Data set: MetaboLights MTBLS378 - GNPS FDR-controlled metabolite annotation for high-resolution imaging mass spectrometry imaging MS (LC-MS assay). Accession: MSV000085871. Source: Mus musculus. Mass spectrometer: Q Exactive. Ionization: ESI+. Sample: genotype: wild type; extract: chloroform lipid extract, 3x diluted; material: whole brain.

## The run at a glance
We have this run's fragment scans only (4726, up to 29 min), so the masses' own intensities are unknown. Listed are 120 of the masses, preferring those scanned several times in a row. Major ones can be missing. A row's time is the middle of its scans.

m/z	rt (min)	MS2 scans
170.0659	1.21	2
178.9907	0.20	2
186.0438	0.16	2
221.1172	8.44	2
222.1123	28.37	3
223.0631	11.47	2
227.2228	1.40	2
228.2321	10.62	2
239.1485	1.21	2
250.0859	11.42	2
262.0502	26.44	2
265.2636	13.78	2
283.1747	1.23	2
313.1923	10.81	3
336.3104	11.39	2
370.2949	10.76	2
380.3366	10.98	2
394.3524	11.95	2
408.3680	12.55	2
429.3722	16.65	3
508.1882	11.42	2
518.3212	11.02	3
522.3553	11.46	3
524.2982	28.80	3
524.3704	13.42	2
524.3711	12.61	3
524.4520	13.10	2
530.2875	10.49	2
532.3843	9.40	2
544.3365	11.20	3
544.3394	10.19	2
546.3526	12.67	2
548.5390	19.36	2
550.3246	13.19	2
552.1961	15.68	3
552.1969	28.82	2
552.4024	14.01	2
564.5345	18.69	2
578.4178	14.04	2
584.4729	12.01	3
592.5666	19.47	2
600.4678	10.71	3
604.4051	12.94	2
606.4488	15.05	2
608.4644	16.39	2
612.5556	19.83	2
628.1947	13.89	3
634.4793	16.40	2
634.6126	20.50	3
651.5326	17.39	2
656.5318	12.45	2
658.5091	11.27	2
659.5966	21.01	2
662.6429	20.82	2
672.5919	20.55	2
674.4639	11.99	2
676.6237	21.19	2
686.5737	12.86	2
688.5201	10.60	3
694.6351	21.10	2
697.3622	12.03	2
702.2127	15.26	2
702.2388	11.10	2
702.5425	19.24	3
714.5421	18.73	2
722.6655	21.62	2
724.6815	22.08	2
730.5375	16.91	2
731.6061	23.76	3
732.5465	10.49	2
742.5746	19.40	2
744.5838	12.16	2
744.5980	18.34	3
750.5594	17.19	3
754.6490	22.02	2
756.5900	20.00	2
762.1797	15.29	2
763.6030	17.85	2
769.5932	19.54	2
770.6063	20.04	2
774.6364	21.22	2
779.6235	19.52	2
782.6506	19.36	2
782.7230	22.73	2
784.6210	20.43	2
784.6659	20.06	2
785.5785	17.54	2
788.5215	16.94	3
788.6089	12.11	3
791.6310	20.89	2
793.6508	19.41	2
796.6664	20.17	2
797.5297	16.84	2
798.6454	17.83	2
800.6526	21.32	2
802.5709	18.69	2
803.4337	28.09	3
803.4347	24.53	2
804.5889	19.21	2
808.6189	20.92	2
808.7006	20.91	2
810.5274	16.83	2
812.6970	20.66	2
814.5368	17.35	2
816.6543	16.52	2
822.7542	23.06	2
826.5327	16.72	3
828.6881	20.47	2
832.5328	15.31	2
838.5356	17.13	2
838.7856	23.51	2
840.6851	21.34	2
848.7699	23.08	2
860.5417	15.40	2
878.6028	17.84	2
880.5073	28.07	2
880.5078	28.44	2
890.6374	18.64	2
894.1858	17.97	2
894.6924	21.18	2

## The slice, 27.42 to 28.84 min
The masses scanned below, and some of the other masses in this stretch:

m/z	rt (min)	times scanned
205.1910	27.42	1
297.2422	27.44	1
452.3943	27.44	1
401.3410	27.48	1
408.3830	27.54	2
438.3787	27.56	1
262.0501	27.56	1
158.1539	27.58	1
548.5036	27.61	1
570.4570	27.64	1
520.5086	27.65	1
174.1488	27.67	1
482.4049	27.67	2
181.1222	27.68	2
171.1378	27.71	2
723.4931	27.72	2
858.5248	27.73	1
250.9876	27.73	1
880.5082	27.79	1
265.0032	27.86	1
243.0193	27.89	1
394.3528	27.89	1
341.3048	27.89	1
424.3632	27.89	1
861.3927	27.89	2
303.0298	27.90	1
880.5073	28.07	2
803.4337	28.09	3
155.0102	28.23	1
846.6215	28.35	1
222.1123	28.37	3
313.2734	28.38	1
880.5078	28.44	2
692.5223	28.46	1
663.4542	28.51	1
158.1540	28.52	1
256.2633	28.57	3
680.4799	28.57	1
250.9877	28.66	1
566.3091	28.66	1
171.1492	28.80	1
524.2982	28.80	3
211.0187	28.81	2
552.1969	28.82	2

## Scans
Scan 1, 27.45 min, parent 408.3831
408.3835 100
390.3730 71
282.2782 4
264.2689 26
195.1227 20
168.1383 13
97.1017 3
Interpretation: The ion is C26H50NO2+. Estimated probability 0.99.
Peak formulas, by exact mass: 408.3835 C26H50NO2+ (precursor) | 390.3730 C26H48NO+ | 282.2782 C18H36NO+ | 264.2689 C18H34N+ | 168.1383 C10H18NO+ | 97.1017 C7H13+

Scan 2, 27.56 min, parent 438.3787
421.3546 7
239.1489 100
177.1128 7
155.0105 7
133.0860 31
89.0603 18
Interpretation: Ion C23H52NO6+, likely [M+NH4]+ of C23H48O6; structure open. Estimated probability 0.96. Class: Organooxygen compounds.
Ranked candidates for C23H48O6 [M+NH4]+: 2-[2-[2-[2-(2-tridecoxyethoxy)ethoxy]ethoxy]ethoxy]ethanol, CCCCCCCCCCCCCOCCOCCOCCOCCOCCO: 0.16 | CCCCCCCCCCCC(C)OCCOCCOCCOCCOCCO (in silico): 0.08 | CC(C)CC(C)CCCC(C)CCOCCOCCOCCOCCOCCO: 0.03 | something else: 0.73
Peak formulas, by exact mass: 239.1489 C10H23O6+

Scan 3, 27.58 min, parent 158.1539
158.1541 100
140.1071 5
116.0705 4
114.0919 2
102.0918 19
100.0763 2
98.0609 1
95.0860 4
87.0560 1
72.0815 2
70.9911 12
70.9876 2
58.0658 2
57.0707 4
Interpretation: Ion C9H20NO+, likely [M+H]+ of C9H19NO; structure open. Estimated probability 0.84.
Peak formulas, by exact mass: 158.1541 C9H20NO+ (precursor) | 114.0919 C6H12NO+ | 102.0918 C5H12NO+ | 100.0763 C5H10NO+ | 95.0860 C7H11+ | 72.0815 C4H10N+ | 58.0658 C3H8N+ | 57.0707 C4H9+

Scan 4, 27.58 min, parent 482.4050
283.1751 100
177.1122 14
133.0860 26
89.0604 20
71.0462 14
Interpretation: Ion C25H56NO7+, likely [M+NH4]+ of C25H52O7; structure open. Estimated probability 0.85.
Ranked candidates for C25H52O7 [M+NH4]+: CCCCCCCCCCCCCOCCOCCOCCOCCOCCOCCO: 0.15 | CCCCCCCCCCCC(C)OCCOCCOCCOCCOCCOCCO (in silico): 0.08 | something else: 0.77
Peak formulas, by exact mass: 283.1751 C12H27O7+

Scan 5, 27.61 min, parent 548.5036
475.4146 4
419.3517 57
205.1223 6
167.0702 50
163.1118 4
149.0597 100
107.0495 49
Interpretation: Irganox 1076, CCCCCCCCCCCCCCCCCCOC(=O)CCc1cc(C(C)(C)C)c(O)c(C(C)(C)C)c1 or a close isomer (C35H62O3, [M+NH4]+). Estimated probability 0.91.
Ranked candidates for C35H62O3 [M+NH4]+: Irganox 1076, CCCCCCCCCCCCCCCCCCOC(=O)CCc1cc(C(C)(C)C)c(O)c(C(C)(C)C)c1: 0.40 | something else: 0.60
Peak formulas, by exact mass: 475.4146 C31H55O3+ | 419.3517 C27H47O3+ | 205.1223 C13H17O2+ | 167.0702 C9H11O3+ | 163.1118 C11H15O+ | 149.0597 C9H9O2+ | 107.0495 C7H7O+

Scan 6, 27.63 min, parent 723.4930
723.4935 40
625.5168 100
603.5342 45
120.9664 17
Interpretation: Ion C39H73NaO8P+, likely [M+Na]+ of C39H73O8P; structure open. Estimated probability 0.97. Class: Glycerophospholipids.
Peak formulas, by exact mass: 723.4935 C39H73NaO8P+ (precursor) | 625.5168 C39H70NaO4+ | 603.5342 C37H72NaO4+

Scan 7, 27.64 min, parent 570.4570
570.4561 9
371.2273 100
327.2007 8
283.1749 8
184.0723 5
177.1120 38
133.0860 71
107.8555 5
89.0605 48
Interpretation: Ion C29H64NO9+, likely [M+NH4]+ of C29H60O9; structure open. Estimated probability 0.93.
Ranked candidates for C29H60O9 [M+NH4]+: CCCCCCCCCCCC(C)OCCOCCOCCOCCOCCOCCOCCOCCO: 0.23 | CCCCCCCCCCCCCOCCOCCOCCOCCOCCOCCOCCOCCO: 0.06 | CCCCCCC(CCCCCC)OCCOCCOCCOCCOCCOCCOCCOCCO (in silico): 0.03 | something else: 0.68
Peak formulas, by exact mass: 570.4561 C29H64NO9+ (precursor) | 371.2273 C16H35O9+ | 327.2007 C14H31O8+ | 283.1749 C12H27O7+ | 177.1120 C8H17O4+ | 133.0860 C6H13O3+ | 89.0605 C4H9O2+

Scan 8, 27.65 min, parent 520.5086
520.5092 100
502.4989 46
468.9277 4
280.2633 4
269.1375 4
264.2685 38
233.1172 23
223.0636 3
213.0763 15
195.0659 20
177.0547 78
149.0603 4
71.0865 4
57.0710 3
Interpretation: [M+H-H2O]+ of Cer 18:1;O2/16:0, C34H67NO3 (rule-based lipid annotation).
Peak formulas, by exact mass: 520.5092 C34H66NO2+ (precursor) | 502.4989 C34H64NO+ | 280.2633 C18H34NO+ | 264.2685 C18H34N+ | 71.0865 C5H11+

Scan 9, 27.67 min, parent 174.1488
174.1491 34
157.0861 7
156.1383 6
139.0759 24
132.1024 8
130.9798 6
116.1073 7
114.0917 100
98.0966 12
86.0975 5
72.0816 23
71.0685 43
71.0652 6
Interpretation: Tentative composition C9H20NO2+. This spectrum alone may not be enough to confirm it. Estimated probability 0.84.
Ranked candidates for C9H19NO2 [M+H]+: CC(=O)CC(C)NC(C)(C)CO (in silico): 0.10 | something else: 0.90
Peak formulas, by exact mass: 174.1491 C9H20NO2+ (precursor) | 156.1383 C9H18NO+ | 132.1024 C6H14NO2+ | 116.1073 C6H14NO+ | 114.0917 C6H12NO+ | 98.0966 C6H12N+ | 72.0816 C4H10N+

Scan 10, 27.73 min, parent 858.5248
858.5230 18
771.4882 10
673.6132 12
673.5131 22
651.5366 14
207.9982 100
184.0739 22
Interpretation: Ion C46H78NNaO10P+, likely [M+Na]+ of C46H78NO10P; structure open. Estimated probability 0.94. Class: Glycerophospholipids.
Peak formulas, by exact mass: 858.5230 C46H78NNaO10P+ (precursor) | 651.5366 C43H71O4+ | 207.9982 C3H8NNaO6P+

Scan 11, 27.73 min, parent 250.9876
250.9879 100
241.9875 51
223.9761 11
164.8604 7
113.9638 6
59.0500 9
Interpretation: Likely inorganic or metal-containing ion. Estimated probability 0.80.

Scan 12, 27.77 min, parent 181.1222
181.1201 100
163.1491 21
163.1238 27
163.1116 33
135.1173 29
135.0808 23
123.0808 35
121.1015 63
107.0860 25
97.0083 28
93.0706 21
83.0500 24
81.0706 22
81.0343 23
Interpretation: Precursor loses H2O to 163.1116, CH2O2 to 135.1173, C2H6O to 135.0808, C2H4O2 to 121.1015. Candidate ion formulas, none certain: C11H17O2+ 0.89. Assuming C11H17O2+: assigned product ions: 163.1116 C11H15O+, 135.1173 C10H15+, 135.0808 C9H11O+, 123.0808 C8H11O+, 121.1015 C9H13+, 107.0860 C8H11+, 93.0706 C7H9+, 83.0500 C5H7O+, 81.0706 C6H9+, 81.0343 C5H5O+.

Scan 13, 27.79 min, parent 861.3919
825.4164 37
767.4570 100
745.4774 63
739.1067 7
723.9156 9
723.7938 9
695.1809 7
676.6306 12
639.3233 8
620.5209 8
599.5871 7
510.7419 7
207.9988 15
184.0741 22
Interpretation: Precursor loses HCl to 825.4164.

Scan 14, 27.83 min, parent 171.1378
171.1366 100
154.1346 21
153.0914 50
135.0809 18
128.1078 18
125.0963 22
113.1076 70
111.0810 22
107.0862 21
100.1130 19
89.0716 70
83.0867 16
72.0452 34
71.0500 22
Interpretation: Ion C10H19O2+, likely [M+H]+ of C10H18O2; structure open.

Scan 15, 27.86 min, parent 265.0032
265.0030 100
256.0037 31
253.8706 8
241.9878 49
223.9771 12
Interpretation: Reads as iron adduct ion (FeC10H11NO4+). Estimated probability 0.57.

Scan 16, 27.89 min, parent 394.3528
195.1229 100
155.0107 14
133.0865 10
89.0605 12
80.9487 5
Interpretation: Ion C21H48NO5+, likely [M+NH4]+ of C21H44O5; structure open. Estimated probability 0.90. Class: Organooxygen compounds.
Ranked candidates for C21H44O5 [M+NH4]+: 2-[2-[2-(2-tridecoxyethoxy)ethoxy]ethoxy]ethanol, CCCCCCCCCCCCCOCCOCCOCCOCCO: 0.13 | 2-[2-[2-[2-(11-methyldodecoxy)ethoxy]ethoxy]ethoxy]ethanol, CC(C)CCCCCCCCCCOCCOCCOCCOCCO: 0.03 | something else: 0.84
Peak formulas, by exact mass: 195.1229 C8H19O5+

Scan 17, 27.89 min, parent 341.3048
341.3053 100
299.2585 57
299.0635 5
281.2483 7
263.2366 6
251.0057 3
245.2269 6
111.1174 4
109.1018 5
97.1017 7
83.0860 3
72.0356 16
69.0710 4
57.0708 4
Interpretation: Ion C21H41O3+, likely [M+H]+ of C21H40O3; structure open. Estimated probability 0.85.
Peak formulas, by exact mass: 341.3053 C21H41O3+ (precursor) | 299.2585 C18H35O3+ | 281.2483 C18H33O2+ | 263.2366 C18H31O+ | 245.2269 C18H29+ | 111.1174 C8H15+ | 109.1018 C8H13+ | 97.1017 C7H13+ | 83.0860 C6H11+ | 57.0708 C4H9+

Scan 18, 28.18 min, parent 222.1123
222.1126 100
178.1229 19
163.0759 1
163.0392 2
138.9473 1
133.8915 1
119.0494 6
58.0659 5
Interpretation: The ion is C12H16NO3+. Estimated probability 1.00.
Ranked candidates for C12H16NO3 [M]+: C[N+](C)(C)CC(=O)c1ccc(C(=O)O)cc1 (in silico): 0.09 | C[N+](C)(C)C(C(=O)O)C(=O)c1ccccc1 (in silico): 0.07 | something else: 0.84
Peak formulas, by exact mass: 222.1126 C12H16NO3+ (precursor) | 178.1229 C11H16NO+ | 163.0759 C10H11O2+ | 163.0392 C9H7O3+ | 119.0494 C8H7O+ | 58.0659 C3H8N+

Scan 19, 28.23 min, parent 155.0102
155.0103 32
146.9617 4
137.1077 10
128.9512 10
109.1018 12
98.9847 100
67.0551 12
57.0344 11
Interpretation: Tentative composition C3H8O5P+. This spectrum alone may not be enough to confirm it. Estimated probability 0.83.
Ranked candidates for C3H9O6P [M+H-H2O]+: Glycerol 3-phosphate, O=P(O)(O)OCC(O)CO: 0.28 | something else: 0.72
Peak formulas, by exact mass: 155.0103 C3H8O5P+ (precursor) | 98.9847 H4O4P+ | 57.0344 C3H5O+

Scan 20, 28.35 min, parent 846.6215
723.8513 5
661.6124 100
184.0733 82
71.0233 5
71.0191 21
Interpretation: Lipid: PS 40:1 (C46H88NO10P, [M+H]+).
Peak formulas, by exact mass: 661.6124 C43H81O4+

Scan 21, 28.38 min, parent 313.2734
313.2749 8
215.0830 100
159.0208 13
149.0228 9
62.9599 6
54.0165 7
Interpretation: Tentative composition C19H37O3+. May be an in-source fragment. Some main peaks are unassigned, so the spectrum may be mixed.

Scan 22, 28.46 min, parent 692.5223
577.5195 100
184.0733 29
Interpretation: The ion is C37H75NO8P+. Estimated probability 0.92. Class: Glycerophospholipids.

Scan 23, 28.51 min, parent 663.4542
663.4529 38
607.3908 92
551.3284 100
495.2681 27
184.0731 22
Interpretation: Likely Tris(2,4-di-tert-butylphenyl)phosphate, CC(C)(C)c1ccc(OP(=O)(Oc2ccc(C(C)(C)C)cc2C(C)(C)C)Oc2ccc(C(C)(C)C)cc2C(C)(C)C)c(C(C)(C)C)c1 (C42H63O4P, [M+H]+). Estimated probability 0.76. Class: Organic phosphoric acids and derivatives.
Ranked candidates for C42H63O4P [M+H]+: Tris(2,4-di-tert-butylphenyl)phosphate, CC(C)(C)c1ccc(OP(=O)(Oc2ccc(C(C)(C)C)cc2C(C)(C)C)Oc2ccc(C(C)(C)C)cc2C(C)(C)C)c(C(C)(C)C)c1: 0.76 | something else: 0.24
Peak formulas, by exact mass: 663.4529 C42H64O4P+ (precursor) | 607.3908 C38H56O4P+ | 551.3284 C34H48O4P+ | 495.2681 C30H40O4P+

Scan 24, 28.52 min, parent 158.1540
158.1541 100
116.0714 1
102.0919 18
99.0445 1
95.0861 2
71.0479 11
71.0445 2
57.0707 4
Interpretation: Ion C9H20NO+, likely [M+H]+ of C9H19NO; structure open. A better scan would help confirm this. Estimated probability 0.78.
Peak formulas, by exact mass: 158.1541 C9H20NO+ (precursor) | 102.0919 C5H12NO+ | 95.0861 C7H11+ | 57.0707 C4H9+

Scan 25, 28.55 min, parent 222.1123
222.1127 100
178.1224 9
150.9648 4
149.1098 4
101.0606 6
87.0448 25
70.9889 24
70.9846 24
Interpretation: Ion C12H16NO3+, likely [M+H]+ of C12H15NO3; structure open.

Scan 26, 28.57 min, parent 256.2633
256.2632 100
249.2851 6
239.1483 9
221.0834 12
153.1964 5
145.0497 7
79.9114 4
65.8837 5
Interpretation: Tentative composition C16H34NO+.

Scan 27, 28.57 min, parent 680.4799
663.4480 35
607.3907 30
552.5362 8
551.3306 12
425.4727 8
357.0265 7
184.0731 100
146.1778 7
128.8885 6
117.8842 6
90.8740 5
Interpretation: Tentative composition C42H67NO4P+. This ion alone may not settle the call. Estimated probability 0.87.
Peak formulas, by exact mass: 607.3907 C38H56O4P+ | 551.3306 C34H48O4P+

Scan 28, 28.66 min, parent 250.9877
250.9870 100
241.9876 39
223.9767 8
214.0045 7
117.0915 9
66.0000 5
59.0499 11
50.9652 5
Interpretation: Likely inorganic or metal-containing ion. Estimated probability 0.80.

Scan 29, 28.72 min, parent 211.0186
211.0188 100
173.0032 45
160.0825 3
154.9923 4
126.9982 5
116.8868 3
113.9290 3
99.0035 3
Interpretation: Candidate ion formulas, none certain: C6H12O4PS+ 0.35.

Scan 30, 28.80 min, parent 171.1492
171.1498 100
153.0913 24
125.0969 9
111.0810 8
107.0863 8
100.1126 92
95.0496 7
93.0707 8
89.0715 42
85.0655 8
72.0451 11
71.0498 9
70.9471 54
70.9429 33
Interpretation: Ion C9H19N2O+, likely [M+H]+ of C9H18N2O; structure open. Estimated probability 0.74.
Ranked candidates for C9H18N2O [M+H]+: 2-amino-N-cyclohexylpropanamide, CC(N)C(=O)NC1CCCCC1: 0.13 | 1-Cyclohexyl-3-ethylurea, CCNC(=O)NC1CCCCC1: 0.03 | something else: 0.84
Peak formulas, by exact mass: 171.1498 C9H19N2O+ (precursor) | 125.0969 C8H13O+ | 111.0810 C7H11O+ | 107.0863 C8H11+ | 100.1126 C6H14N+ | 93.0707 C7H9+ | 89.0715 C3H9N2O+ | 85.0655 C5H9O+ | 72.0451 C3H6NO+ | 71.0498 C4H7O+

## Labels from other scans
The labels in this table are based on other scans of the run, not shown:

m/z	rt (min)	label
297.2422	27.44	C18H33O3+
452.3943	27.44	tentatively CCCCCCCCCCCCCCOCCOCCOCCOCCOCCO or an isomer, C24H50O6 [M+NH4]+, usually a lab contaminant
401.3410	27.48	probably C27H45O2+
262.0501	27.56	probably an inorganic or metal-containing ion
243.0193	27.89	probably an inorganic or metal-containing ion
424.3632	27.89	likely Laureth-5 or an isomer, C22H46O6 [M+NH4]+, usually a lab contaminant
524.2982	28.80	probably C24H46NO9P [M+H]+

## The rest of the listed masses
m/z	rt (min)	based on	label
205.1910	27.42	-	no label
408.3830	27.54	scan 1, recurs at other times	C26H50NO2+ (perhaps background, or a peak's tail)
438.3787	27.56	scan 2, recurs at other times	probably C23H48O6 [M+NH4]+ (perhaps background, or a peak's tail)
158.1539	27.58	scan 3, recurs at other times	probably C9H19NO [M+H]+ (perhaps background, or a peak's tail)
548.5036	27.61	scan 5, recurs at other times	Irganox 1076 or an isomer, C35H62O3 [M+NH4]+, usually a lab contaminant (perhaps background, or a peak's tail)
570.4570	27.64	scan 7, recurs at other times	probably C29H60O9 [M+NH4]+ (perhaps background, or a peak's tail)
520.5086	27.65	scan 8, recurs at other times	Cer 18:1;O2/16:0, C34H67NO3 [M+H-H2O]+ (perhaps background, or a peak's tail)
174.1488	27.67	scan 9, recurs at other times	tentatively C9H20NO2+ (perhaps background, or a peak's tail)
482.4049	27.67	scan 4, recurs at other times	probably C25H52O7 [M+NH4]+ (perhaps background, or a peak's tail)
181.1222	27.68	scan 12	no label
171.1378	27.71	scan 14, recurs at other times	probably C10H18O2 [M+H]+ (perhaps background, or a peak's tail)
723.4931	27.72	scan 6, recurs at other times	probably C39H73O8P [M+Na]+ (perhaps background, or a peak's tail)
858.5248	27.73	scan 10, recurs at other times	probably C46H78NO10P [M+Na]+ (perhaps background, or a peak's tail)
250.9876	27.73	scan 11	probably an inorganic or metal-containing ion
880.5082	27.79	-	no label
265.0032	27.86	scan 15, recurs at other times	probably an iron adduct ion (perhaps background, or a peak's tail)
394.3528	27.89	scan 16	probably C21H44O5 [M+NH4]+
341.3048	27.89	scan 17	probably C21H40O3 [M+H]+
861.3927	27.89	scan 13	no label
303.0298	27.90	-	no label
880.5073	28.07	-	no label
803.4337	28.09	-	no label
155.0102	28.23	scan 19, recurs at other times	tentatively C3H8O5P+ (perhaps background, or a peak's tail)
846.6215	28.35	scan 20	PS 40:1, C46H88NO10P [M+H]+
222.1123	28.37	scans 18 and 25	probably C12H15NO3 [M+H]+
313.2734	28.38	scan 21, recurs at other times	tentatively C19H37O3+ (the spectrum may be mixed) (perhaps background, or a peak's tail)
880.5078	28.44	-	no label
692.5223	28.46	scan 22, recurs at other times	C37H75NO8P+ (perhaps background, or a peak's tail)
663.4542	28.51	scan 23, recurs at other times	likely Tris(2,4-di-tert-butylphenyl)phosphate, C42H63O4P [M+H]+, usually a lab contaminant (perhaps background, or a peak's tail)
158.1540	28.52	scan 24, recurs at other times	probably C9H19NO [M+H]+ (perhaps background, or a peak's tail)
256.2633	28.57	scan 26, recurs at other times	tentatively C16H34NO+ (perhaps background, or a peak's tail)
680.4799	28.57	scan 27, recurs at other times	tentatively C42H67NO4P+ (perhaps background, or a peak's tail)
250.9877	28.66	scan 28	probably an inorganic or metal-containing ion
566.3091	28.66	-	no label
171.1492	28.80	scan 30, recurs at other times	probably C9H18N2O [M+H]+ (perhaps background, or a peak's tail)
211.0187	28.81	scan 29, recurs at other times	no label (perhaps background, or a peak's tail)
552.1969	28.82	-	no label